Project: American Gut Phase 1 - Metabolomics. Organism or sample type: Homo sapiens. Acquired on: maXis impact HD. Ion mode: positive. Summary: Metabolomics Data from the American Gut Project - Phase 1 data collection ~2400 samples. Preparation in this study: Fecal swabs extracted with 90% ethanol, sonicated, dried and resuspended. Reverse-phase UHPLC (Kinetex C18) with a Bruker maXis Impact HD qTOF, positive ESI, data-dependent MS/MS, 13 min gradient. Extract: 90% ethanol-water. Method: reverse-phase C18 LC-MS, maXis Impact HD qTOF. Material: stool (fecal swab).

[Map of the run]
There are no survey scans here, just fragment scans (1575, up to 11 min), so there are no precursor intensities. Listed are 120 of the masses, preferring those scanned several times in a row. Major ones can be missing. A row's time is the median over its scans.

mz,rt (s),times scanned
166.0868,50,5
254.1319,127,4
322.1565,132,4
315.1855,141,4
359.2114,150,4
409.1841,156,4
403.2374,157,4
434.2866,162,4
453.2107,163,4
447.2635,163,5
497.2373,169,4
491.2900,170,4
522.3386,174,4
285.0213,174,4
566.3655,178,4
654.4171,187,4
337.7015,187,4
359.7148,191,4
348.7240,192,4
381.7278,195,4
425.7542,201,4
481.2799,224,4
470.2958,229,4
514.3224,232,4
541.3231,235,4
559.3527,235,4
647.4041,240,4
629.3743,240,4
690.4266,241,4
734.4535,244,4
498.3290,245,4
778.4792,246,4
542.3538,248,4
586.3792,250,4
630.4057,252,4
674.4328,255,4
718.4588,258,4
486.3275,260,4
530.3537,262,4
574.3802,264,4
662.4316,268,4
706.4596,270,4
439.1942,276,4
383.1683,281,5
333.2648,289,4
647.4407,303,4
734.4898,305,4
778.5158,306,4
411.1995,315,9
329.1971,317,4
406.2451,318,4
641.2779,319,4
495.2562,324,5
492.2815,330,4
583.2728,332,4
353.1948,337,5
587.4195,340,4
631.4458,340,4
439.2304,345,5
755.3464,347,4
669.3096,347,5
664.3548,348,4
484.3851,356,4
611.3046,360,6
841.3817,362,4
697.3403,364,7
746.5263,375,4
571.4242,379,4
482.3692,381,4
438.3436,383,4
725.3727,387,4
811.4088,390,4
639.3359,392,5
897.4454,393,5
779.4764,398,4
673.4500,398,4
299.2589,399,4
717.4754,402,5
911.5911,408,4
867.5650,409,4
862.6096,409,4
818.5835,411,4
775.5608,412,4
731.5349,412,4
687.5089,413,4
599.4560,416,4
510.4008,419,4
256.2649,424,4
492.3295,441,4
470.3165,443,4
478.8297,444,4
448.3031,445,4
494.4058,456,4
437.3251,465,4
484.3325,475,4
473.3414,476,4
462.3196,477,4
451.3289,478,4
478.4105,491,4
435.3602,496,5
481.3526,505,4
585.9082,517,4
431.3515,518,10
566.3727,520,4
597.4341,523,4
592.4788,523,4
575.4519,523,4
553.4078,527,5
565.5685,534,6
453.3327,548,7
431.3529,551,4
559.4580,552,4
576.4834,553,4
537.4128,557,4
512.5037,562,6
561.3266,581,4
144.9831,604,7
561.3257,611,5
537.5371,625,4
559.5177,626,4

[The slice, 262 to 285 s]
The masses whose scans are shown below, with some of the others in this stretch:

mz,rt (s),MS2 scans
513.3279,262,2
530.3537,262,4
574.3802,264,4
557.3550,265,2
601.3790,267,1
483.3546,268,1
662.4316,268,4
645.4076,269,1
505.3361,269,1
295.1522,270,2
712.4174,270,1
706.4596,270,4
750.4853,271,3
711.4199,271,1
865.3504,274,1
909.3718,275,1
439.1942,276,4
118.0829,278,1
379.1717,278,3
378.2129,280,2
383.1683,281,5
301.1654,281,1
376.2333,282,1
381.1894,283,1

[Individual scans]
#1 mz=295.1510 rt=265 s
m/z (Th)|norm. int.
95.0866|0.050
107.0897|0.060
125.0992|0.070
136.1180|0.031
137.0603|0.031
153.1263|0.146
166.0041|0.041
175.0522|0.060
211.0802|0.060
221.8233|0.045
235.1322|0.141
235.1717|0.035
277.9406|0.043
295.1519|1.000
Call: Tentative composition C14H24NaO5+.

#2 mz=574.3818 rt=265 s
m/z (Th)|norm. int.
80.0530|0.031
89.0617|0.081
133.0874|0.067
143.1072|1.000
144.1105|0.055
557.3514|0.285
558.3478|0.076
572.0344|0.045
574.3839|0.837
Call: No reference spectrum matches. No formula scored well. Low-mass fragments fit 143.1072 C8H15O2+.

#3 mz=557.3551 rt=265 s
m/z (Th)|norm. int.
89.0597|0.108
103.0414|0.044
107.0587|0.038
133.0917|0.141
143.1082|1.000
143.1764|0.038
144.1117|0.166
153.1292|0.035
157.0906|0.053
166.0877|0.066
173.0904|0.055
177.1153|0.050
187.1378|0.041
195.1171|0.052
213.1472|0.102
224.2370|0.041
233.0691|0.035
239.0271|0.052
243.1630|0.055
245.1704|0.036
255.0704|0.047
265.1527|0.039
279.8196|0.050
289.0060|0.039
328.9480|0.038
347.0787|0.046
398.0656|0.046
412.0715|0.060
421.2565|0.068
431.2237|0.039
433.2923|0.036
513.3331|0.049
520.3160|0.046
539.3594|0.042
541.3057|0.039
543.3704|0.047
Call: Ion formula C26H53O12+; adduct and structure open. A better scan would help confirm this. Much of the strong signal is not assigned to this ion.

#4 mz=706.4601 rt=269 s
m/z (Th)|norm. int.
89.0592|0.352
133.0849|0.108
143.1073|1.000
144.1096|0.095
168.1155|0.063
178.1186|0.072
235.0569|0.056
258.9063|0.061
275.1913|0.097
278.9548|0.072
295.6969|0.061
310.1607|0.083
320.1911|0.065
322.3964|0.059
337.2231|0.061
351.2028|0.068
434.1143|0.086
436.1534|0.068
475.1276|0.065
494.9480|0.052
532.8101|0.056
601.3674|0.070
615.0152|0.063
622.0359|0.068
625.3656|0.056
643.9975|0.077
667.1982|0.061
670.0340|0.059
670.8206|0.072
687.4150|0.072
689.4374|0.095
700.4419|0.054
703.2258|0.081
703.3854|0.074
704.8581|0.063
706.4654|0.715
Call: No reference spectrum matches. No formula scored well. Low-mass fragments fit 143.1073 C8H15O2+, 89.0592 C4H9O2+.

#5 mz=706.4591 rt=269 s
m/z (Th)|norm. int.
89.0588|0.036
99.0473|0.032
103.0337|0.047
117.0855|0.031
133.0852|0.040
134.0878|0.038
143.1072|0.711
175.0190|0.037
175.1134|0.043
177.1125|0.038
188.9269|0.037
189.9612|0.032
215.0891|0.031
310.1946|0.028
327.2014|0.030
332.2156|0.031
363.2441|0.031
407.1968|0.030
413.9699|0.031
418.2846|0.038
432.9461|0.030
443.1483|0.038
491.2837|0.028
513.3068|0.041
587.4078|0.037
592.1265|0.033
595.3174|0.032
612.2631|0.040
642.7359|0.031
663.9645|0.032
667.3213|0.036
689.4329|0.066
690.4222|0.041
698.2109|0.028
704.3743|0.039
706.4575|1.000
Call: Tentative composition C32H68NO15+. A better scan would help confirm this.
Peak formulas, by exact mass:
  m/z 89.0588 C4H9O2+
  m/z 143.1072 C8H15O2+
  m/z 177.1125 C8H17O4+
  m/z 189.9612 C4NO8+
  m/z 327.2014 C14H31O8+
  m/z 689.4329 C32H65O15+ loss of NH3
  m/z 690.4222 C31H64NO15+ loss of CH4
  m/z 706.4575 C32H68NO15+ precursor

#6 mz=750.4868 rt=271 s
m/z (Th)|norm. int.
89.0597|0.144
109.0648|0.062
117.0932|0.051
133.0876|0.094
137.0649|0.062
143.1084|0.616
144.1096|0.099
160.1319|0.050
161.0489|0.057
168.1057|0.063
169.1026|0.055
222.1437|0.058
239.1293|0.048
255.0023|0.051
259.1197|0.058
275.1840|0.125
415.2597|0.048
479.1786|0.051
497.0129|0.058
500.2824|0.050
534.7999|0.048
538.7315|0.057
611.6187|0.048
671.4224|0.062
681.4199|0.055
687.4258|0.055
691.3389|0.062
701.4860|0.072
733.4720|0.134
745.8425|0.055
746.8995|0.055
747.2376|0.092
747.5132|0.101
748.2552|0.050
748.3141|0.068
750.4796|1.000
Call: Tentative composition C34H72NO16+. A better scan would help confirm this.

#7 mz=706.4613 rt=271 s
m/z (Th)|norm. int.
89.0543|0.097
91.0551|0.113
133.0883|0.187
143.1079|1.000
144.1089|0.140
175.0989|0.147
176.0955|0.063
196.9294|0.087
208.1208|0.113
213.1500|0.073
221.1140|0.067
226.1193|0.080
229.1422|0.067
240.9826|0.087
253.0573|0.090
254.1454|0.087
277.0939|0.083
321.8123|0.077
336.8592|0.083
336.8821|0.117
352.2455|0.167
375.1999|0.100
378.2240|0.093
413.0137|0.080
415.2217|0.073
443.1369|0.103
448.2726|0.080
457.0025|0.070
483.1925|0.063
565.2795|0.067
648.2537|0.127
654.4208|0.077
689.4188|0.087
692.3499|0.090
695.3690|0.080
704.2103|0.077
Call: Tentative composition C32H68NO15+. A better scan would help confirm this.

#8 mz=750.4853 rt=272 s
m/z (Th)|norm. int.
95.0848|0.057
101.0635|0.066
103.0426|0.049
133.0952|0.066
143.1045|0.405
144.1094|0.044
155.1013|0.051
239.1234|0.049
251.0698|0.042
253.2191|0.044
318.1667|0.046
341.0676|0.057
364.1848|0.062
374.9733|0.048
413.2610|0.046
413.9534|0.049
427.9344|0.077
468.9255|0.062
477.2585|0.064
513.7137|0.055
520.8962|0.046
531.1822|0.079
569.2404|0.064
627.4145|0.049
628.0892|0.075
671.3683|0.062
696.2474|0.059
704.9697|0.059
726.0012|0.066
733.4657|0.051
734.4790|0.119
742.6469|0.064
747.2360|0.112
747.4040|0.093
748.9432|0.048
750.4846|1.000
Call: Tentative composition C34H72NO16+. A better scan would help confirm this.

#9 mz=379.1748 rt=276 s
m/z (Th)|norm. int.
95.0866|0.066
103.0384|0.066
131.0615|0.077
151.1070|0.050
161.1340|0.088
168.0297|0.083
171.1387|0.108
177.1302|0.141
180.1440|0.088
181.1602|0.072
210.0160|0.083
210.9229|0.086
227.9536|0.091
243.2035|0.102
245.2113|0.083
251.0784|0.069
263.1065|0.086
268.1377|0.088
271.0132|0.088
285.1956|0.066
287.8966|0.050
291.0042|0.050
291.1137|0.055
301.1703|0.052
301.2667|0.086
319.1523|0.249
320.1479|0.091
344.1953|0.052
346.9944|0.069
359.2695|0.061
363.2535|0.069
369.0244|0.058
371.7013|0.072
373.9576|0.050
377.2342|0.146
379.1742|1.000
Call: Tentative composition C20H27O7+. A better scan would help confirm this.

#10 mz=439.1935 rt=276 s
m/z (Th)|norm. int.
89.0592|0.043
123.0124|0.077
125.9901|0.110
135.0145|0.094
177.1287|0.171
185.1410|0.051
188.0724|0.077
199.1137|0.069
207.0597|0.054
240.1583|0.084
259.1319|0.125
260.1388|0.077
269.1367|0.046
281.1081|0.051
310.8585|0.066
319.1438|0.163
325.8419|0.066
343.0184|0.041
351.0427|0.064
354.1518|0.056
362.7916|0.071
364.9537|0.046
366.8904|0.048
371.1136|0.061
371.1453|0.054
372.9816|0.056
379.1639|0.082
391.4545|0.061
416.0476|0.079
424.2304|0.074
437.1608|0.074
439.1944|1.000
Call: Tentative composition C20H32NaO9+. A better scan would help confirm this.

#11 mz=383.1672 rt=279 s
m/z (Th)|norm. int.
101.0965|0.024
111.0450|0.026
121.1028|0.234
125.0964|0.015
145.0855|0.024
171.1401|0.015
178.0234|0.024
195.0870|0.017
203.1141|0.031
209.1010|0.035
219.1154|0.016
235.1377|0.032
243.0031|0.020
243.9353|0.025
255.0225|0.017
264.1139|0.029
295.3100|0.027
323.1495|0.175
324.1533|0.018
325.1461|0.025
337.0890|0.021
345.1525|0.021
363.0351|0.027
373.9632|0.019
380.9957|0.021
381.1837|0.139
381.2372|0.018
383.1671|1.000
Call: Tentative composition C17H28NaO8+. A better scan would help confirm this.

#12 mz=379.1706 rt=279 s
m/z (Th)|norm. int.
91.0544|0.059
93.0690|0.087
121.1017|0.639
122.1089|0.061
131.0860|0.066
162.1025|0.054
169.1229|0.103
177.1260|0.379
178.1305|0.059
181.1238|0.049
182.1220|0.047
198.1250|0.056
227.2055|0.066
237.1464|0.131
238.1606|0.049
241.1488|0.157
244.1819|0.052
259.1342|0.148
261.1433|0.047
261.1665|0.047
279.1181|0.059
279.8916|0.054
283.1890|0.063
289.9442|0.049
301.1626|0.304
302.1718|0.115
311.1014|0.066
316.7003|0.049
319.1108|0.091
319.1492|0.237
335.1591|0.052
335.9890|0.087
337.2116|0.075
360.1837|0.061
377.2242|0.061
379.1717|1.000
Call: Tentative composition C18H28NaO7+. A better scan would help confirm this.
Peak formulas, by exact mass:
  m/z 91.0544 C7H7+
  m/z 93.0690 C7H9+
  m/z 121.1017 C9H13+
  m/z 131.0860 C10H11+
  m/z 169.1229 C10H17O2+
  m/z 177.1260 C12H17O+
  m/z 237.1464 C12H22NaO3+
  m/z 279.1181 C13H20NaO5+
  m/z 319.1492 C16H24NaO5+ loss of C2H4O2
  m/z 379.1717 C18H28NaO7+ precursor

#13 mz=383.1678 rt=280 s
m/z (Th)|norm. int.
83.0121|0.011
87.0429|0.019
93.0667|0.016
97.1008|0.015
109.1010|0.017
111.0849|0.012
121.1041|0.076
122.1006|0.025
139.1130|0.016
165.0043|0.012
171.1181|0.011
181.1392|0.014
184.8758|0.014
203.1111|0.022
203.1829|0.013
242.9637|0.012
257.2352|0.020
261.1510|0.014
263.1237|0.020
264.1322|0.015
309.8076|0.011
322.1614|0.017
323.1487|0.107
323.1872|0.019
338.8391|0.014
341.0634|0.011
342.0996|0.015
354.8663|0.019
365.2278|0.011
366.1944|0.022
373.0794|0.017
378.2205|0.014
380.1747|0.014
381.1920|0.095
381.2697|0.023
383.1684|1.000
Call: Tentative composition C17H28NaO8+. A better scan would help confirm this.

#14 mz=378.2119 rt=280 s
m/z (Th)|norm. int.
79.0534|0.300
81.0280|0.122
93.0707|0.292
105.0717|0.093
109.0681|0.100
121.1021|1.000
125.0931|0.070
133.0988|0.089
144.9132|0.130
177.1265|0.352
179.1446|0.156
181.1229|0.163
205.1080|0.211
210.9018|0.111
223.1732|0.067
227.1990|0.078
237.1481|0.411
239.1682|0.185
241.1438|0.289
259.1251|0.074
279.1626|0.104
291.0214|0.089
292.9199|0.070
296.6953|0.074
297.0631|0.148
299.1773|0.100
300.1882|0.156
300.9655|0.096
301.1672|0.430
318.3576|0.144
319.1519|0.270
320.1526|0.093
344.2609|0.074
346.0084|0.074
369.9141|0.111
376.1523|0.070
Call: Tentative composition C17H32NO8+.

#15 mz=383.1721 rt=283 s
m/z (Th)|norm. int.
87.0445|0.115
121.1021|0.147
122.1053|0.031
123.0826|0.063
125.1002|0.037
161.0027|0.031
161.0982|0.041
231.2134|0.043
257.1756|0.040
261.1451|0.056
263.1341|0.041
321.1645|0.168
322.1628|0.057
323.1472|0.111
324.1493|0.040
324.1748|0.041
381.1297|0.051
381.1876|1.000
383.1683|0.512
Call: Tentative composition C19H27O8+. This spectrum alone may not be enough to confirm it. Much of the strong signal is not assigned to this ion.

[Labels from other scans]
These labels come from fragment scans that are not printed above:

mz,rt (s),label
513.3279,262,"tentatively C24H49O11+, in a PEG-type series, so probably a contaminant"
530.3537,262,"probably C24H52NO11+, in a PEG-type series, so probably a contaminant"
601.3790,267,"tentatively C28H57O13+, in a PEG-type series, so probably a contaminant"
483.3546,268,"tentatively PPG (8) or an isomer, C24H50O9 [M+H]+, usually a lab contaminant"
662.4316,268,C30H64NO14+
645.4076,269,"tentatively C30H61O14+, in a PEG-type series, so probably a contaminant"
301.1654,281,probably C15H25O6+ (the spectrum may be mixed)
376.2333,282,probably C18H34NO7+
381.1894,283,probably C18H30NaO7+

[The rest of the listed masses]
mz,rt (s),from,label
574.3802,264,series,"likely a PEG-type polymer or detergent, in a series 44.026 Da apart in neutral mass"
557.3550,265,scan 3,"probably C26H53O12+ (the spectrum may be mixed), in a PEG-type series, so probably a contaminant"
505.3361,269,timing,"probably [M+Na]+ of the molecule that gives 483.3546 (tentatively PPG (8) or an isomer), usually a lab contaminant"
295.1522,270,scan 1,tentatively C14H24NaO5+
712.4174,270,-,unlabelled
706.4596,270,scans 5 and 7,tentatively C32H68NO15+
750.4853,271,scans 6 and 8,tentatively C34H72NO16+
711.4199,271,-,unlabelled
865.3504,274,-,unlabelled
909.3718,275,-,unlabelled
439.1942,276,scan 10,tentatively C20H32NaO9+
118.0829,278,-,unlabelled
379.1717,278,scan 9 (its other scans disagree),tentatively C20H27O7+
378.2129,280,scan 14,tentatively C17H32NO8+
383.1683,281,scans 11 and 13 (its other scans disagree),tentatively C17H28NaO8+

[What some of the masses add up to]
- At 268 s, 2 masses probably come from one molecule, tentatively PPG (8) or an isomer (C24H50O9), usually a lab contaminant: 483.3546 [M+H]+ and 505.3361 [M+Na]+.